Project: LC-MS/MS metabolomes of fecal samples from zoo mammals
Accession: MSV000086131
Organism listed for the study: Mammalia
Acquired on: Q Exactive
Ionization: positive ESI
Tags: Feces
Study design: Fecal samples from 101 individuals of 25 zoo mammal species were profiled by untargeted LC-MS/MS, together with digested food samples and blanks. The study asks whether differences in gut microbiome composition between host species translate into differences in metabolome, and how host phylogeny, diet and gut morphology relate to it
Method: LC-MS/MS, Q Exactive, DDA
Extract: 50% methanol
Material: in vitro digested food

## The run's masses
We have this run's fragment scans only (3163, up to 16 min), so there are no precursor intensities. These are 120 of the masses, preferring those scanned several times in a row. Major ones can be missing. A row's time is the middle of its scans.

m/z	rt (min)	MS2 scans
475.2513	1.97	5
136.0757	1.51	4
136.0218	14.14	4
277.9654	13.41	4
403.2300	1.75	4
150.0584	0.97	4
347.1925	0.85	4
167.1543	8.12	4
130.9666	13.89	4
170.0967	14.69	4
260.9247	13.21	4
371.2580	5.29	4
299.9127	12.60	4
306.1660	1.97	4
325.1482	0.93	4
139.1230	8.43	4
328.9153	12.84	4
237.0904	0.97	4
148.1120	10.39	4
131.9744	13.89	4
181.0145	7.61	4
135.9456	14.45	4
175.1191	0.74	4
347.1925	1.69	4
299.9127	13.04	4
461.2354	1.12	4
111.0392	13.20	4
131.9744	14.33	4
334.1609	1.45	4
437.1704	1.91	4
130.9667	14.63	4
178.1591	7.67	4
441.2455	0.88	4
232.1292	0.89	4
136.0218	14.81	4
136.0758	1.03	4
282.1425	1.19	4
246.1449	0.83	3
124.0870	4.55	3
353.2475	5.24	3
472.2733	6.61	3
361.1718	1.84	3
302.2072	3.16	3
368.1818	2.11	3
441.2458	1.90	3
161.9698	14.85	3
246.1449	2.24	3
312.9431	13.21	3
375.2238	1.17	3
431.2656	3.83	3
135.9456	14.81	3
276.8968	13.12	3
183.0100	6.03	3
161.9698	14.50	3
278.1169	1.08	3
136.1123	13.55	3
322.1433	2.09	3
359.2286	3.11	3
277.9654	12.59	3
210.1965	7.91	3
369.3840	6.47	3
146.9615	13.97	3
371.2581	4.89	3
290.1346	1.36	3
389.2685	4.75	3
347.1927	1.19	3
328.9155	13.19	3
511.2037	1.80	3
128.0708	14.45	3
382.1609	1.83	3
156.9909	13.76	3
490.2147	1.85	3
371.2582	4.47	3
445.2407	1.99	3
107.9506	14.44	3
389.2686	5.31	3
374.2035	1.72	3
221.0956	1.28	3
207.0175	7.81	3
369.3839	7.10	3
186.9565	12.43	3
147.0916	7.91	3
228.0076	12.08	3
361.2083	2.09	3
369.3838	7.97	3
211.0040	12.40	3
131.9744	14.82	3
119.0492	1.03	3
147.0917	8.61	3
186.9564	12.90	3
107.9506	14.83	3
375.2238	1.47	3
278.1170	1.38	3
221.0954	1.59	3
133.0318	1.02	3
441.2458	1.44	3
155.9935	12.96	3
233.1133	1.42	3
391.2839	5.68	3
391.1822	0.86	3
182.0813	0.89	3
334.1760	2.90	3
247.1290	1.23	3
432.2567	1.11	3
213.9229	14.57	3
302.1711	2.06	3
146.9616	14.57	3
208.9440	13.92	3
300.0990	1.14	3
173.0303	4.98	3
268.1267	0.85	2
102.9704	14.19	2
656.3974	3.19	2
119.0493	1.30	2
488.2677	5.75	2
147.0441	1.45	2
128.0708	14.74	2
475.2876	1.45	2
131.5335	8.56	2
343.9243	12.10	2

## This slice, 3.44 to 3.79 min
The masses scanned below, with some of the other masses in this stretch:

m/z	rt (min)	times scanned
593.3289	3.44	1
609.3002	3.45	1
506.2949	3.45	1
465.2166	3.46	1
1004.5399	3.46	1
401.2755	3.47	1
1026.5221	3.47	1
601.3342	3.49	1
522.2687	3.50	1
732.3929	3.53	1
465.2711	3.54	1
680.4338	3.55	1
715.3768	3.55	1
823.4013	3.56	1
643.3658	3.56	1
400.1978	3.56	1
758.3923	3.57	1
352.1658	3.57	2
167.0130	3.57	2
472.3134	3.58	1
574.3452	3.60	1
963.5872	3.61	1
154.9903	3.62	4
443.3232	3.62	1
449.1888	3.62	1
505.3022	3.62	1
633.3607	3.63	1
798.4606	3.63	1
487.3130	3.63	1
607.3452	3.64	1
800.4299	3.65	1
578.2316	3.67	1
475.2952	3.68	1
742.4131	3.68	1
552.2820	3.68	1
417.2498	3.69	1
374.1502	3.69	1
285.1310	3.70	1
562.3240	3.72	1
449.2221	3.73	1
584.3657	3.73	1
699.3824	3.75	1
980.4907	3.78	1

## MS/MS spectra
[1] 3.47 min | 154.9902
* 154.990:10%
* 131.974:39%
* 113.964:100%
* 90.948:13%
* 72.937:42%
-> Likely inorganic or metal-containing ion. (p = 0.80)

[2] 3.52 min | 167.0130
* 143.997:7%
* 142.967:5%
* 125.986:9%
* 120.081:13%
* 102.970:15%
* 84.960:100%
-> Probably not a sample metabolite as such: calcium adduct ion, CaC5H7N2O2+. (p = 0.86)

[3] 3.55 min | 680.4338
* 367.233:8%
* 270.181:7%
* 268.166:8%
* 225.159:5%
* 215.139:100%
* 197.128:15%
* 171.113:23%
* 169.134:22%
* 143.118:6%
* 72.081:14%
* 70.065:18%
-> Ion formula probably C33H58N7O8+. Another ion of the same compound would help confirm this. (p = 0.71).
Peak formulas, by exact mass: 70.065 C4H8N+; 72.081 C4H10N+; 143.118 C7H15N2O+; 169.134 C9H17N2O+; 171.113 C8H15N2O2+; 197.128 C10H17N2O2+; 215.139 C10H19N2O3+; 225.159 C12H21N2O2+; 268.166 C13H22N3O3+; 270.181 C13H24N3O3+

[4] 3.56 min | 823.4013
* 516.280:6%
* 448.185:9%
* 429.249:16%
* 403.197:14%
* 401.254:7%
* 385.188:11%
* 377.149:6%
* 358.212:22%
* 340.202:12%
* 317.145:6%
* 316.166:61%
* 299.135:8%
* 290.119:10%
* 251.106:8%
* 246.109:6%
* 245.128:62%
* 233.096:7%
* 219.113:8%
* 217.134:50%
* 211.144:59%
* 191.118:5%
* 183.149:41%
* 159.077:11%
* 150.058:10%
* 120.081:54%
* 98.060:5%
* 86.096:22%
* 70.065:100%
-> By mass alone: 159.077 C6H11N2O3+, 120.081 C8H10N+, 98.060 C5H8NO+, 86.096 C5H12N+, 70.065 C4H8N+. Commonly read as 120.081 (phenylalanine immonium), 86.096 (leucine or isoleucine immonium), 70.065 (proline immonium), though other structures fit. No formula scored well. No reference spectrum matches.

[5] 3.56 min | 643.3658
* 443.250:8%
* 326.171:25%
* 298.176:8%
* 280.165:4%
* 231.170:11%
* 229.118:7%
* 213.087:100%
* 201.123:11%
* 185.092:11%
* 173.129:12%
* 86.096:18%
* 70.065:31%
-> C29H51N6O10+; most likely C29H50N6O10 as [M+H]+. No structure assigned. (p = 0.98).
Peak formulas, by exact mass: 70.065 C4H8N+; 86.096 C5H12N+; 173.129 C8H17N2O2+; 185.092 C8H13N2O3+; 201.123 C9H17N2O3+; 213.087 C9H13N2O4+; 229.118 C10H17N2O4+; 231.170 C11H23N2O3+; 280.165 C14H22N3O3+; 298.176 C14H24N3O4+; 326.171 C15H24N3O5+; 443.250 C20H35N4O7+

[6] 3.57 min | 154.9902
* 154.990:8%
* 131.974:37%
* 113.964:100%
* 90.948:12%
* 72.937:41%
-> Likely inorganic or metal-containing ion. (p = 0.80)

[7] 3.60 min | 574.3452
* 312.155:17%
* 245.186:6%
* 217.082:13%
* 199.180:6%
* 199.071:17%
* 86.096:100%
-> C26H48N5O9+; most likely C26H47N5O9 as [M+H]+. No structure assigned. (p = 0.97).
Peak formulas, by exact mass: 86.096 C5H12N+; 199.071 C8H11N2O4+; 199.180 C11H23N2O+; 217.082 C8H13N2O5+; 245.186 C12H25N2O3+; 312.155 C14H22N3O5+

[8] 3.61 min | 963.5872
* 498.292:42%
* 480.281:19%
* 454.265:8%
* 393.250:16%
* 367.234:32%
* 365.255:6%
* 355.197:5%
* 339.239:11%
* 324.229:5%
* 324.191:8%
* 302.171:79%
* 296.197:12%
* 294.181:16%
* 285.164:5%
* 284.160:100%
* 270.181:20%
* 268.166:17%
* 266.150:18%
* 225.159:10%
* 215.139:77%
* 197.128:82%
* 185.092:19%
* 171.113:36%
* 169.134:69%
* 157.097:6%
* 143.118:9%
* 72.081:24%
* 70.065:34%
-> By mass alone: 171.113 C8H15N2O2+, 169.134 C9H17N2O+, 157.097 C7H13N2O2+, 143.118 C7H15N2O+, 72.081 C4H10N+, 70.065 C4H8N+. Commonly read as 70.065 (proline immonium), though other structures fit. No formula scored well. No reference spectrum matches.

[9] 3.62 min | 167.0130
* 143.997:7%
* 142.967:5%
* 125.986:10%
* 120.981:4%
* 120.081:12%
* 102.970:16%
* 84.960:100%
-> Probably not a sample metabolite as such: calcium adduct ion, CaC5H7N2O2+. (p = 0.86)

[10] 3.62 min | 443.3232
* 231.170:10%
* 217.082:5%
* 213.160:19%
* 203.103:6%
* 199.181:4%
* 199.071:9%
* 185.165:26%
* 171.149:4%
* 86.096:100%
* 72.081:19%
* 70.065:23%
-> C22H43N4O5+; most likely C22H42N4O5 as [M+H]+. No structure assigned. (p = 0.96). Class: Polypeptides.
Peak formulas, by exact mass: 70.065 C4H8N+; 72.081 C4H10N+; 86.096 C5H12N+; 171.149 C9H19N2O+; 185.165 C10H21N2O+; 199.071 C8H11N2O4+; 199.181 C11H23N2O+; 203.103 C8H15N2O4+; 213.160 C11H21N2O2+; 217.082 C8H13N2O5+; 231.170 C11H23N2O3+

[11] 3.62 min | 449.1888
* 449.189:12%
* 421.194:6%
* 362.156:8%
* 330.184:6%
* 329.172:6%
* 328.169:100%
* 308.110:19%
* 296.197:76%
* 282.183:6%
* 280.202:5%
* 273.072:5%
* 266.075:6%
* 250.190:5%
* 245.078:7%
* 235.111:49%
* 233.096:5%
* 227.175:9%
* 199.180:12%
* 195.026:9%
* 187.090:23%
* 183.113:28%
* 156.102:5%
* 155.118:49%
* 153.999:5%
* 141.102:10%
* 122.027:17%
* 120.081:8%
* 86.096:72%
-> By mass alone: 156.102 C8H14NO2+, 155.118 C8H15N2O+, 141.102 C7H13N2O+, 120.081 C8H10N+, 86.096 C5H12N+. Commonly read as 86.096 (leucine or isoleucine immonium), though other structures fit. Ranked ion formulas (unconfirmed): C18H33N4O5S2+ 0.13. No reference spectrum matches.

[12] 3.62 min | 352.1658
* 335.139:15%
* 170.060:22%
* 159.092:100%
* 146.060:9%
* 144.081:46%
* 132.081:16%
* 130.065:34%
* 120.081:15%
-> Trp-Phe, C20H21N3O3, [M+H]+, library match (level 2). SMILES NC(Cc1c[nH]c2ccccc12)C(=O)NC(Cc1ccccc1)C(=O)O.
Peak formulas, by exact mass: 120.081 C8H10N+ phenylalanine immonium; 130.065 C9H8N+ indolylmethyl (quinolinium); 132.081 C9H10N+ from *Cc1c[nH]c2ccccc12; 144.081 C10H10N+; 146.060 C9H8NO+; 159.092 C10H11N2+ tryptophan immonium; 170.060 C11H8NO+; 335.139 C20H19N2O3+ loss of NH3

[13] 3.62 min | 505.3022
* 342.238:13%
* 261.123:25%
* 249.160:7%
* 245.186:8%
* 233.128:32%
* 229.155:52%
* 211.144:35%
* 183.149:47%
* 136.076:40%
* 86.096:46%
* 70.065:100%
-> Tentatively CCC(C)C(NC(=O)C1CCCN1C(=O)C(NC(=O)C(N)Cc1ccc(O)cc1)C(C)CC)C(=O)O or a related isomer (C26H40N4O6, [M+H]+). (p = 0.52).
Peak formulas, by exact mass: 70.065 C4H8N+; 86.096 C5H12N+; 136.076 C8H10NO+; 183.149 C10H19N2O+; 211.144 C11H19N2O2+; 229.155 C11H21N2O3+; 233.128 C13H17N2O2+; 245.186 C12H25N2O3+; 249.160 C14H21N2O2+; 261.123 C14H17N2O3+; 342.238 C17H32N3O4+

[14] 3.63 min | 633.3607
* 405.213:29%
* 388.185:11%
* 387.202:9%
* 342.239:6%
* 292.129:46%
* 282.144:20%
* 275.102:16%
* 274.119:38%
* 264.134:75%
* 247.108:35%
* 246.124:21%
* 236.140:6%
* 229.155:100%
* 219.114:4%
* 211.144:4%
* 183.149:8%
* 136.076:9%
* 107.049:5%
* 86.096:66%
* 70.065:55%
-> C31H49N6O8+; most likely C31H48N6O8 as [M+H]+. No structure assigned. (p = 0.82).
Peak formulas, by exact mass: 70.065 C4H8N+; 86.096 C5H12N+; 107.049 C7H7O+; 136.076 C8H10NO+; 183.149 C10H19N2O+; 211.144 C11H19N2O2+; 219.114 C12H15N2O2+; 229.155 C11H21N2O3+; 236.140 C12H18N3O2+; 246.124 C13H16N3O2+; 247.108 C13H15N2O3+; 264.134 C13H18N3O3+; 274.119 C14H16N3O3+; 275.102 C12H13N5O3+•; 282.144 C13H20N3O4+; 292.129 C14H18N3O4+; 342.239 C17H32N3O4+; 405.213 C20H29N4O5+
Ranked candidates for C31H48N6O8 [M+H]+: 7% CCC(C)C(N)C(=O)NC(CCC(N)=O)C(=O)NC(Cc1ccc(O)cc1)C(=O)N1CCCC1C(=O)NC(C(=O)O)C(C)CC (in silico); 4% CCC(C)C(N)C(=O)NC(Cc1ccc(O)cc1)C(=O)NC(CCC(N)=O)C(=O)N1CCCC1C(=O)NC(C(=O)O)C(C)CC (in silico); 4% CC(C)CC(N)C(=O)N1CCCC1C(=O)NC(CCC(N)=O)C(=O)NC(Cc1ccc(O)cc1)C(=O)NC(CC(C)C)C(=O)O; 85% none of these

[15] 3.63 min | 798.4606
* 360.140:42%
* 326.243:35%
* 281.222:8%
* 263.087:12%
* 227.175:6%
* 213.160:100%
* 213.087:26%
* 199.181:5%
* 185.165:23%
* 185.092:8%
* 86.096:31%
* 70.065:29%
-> By mass alone: 86.096 C5H12N+, 70.065 C4H8N+. Commonly read as 86.096 (leucine or isoleucine immonium), 70.065 (proline immonium), though other structures fit. No formula scored well. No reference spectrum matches.

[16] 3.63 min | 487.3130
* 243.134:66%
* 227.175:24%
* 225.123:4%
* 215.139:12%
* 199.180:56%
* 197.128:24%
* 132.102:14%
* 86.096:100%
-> Ion formula C23H43N4O7+; adduct and structure open. (p = 0.99).
Peak formulas, by exact mass: 86.096 C5H12N+; 132.102 C6H14NO2+; 197.128 C10H17N2O2+; 199.180 C11H23N2O+; 215.139 C10H19N2O3+; 225.123 C11H17N2O3+; 227.175 C12H23N2O2+; 243.134 C11H19N2O4+

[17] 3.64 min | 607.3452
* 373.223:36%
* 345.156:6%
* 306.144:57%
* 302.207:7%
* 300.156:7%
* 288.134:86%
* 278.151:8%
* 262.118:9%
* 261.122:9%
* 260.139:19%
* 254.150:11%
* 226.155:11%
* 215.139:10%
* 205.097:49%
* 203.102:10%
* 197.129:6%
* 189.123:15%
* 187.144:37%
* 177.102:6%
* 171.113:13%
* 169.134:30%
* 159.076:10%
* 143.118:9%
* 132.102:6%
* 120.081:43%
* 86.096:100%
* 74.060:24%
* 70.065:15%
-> C29H47N6O8+; most likely C29H46N6O8 as [M+H]+. No structure assigned. (p = 0.99).
Peak formulas, by exact mass: 70.065 C4H8N+; 74.060 C3H8NO+; 86.096 C5H12N+; 120.081 C8H10N+; 132.102 C6H14NO2+; 143.118 C7H15N2O+; 159.076 C6H11N2O3+; 169.134 C9H17N2O+; 171.113 C8H15N2O2+; 177.102 C10H13N2O+; 187.144 C9H19N2O2+; 189.123 C8H17N2O3+; 197.129 C10H17N2O2+; 203.102 C8H15N2O4+; 205.097 C11H13N2O2+; 215.139 C10H19N2O3+; 226.155 C11H20N3O2+; 254.150 C12H20N3O3+; 260.139 C14H18N3O2+; 262.118 C13H16N3O3+; 288.134 C15H18N3O3+; 300.156 C13H22N3O5+; 302.207 C14H28N3O4+; 306.144 C15H20N3O4+; 345.156 C17H21N4O4+

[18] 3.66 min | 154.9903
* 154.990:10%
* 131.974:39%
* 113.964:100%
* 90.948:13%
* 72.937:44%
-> Likely inorganic or metal-containing ion. (p = 0.80)

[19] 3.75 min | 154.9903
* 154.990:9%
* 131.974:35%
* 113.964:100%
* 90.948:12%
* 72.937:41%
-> Likely inorganic or metal-containing ion. (p = 0.80)

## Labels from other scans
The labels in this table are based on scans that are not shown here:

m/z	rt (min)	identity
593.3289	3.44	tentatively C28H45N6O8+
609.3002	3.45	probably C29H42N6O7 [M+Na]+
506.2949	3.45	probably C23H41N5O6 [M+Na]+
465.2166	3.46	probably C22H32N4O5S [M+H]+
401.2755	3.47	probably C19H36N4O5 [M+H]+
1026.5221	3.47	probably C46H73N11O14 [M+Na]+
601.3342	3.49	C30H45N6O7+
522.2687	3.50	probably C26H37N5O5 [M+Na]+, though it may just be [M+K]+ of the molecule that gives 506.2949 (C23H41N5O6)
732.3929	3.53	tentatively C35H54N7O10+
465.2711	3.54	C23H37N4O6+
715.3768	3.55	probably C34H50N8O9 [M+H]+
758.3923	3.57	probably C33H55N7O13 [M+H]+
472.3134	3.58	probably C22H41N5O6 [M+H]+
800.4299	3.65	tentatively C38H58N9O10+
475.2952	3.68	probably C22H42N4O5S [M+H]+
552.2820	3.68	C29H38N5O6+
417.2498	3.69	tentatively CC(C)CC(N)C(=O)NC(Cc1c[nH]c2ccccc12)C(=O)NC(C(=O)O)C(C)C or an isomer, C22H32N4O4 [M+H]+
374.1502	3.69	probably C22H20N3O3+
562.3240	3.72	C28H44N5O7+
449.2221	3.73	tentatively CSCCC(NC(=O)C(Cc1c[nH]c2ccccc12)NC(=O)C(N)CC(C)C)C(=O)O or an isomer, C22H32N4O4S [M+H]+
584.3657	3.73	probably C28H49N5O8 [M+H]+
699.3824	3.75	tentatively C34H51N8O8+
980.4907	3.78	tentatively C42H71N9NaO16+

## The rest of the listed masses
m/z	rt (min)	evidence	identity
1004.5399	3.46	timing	probably [M+H]+ of the molecule that gives 1026.5221 (C46H73N11O14)
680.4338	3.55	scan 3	tentatively C33H58N7O8+
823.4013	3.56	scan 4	not assigned
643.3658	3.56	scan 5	probably C29H50N6O10 [M+H]+
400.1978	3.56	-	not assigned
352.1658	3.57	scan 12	putatively Trp-Phe, C20H21N3O3 [M+H]+
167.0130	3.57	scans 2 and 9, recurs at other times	probably a calcium adduct ion (perhaps background, or a peak's tail)
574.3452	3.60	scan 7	probably C26H47N5O9 [M+H]+
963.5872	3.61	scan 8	not assigned
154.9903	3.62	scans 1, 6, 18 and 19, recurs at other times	probably an inorganic or metal-containing ion (perhaps background, or a peak's tail)
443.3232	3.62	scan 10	probably C22H42N4O5 [M+H]+
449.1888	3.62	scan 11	not assigned
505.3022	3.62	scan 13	tentatively CCC(C)C(NC(=O)C1CCCN1C(=O)C(NC(=O)C(N)Cc1ccc(O)cc1)C(C)CC)C(=O)O or an isomer, C26H40N4O6 [M+H]+
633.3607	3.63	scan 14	probably C31H48N6O8 [M+H]+
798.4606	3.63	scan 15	not assigned
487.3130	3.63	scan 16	C23H43N4O7+
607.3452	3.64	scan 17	probably C29H46N6O8 [M+H]+
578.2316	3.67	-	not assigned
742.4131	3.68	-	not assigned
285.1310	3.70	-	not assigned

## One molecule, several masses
- At 3.47 min, 2 masses probably come from one molecule, C46H73N11O14: 1026.5221 [M+Na]+ and 1004.5399 [M+H]+.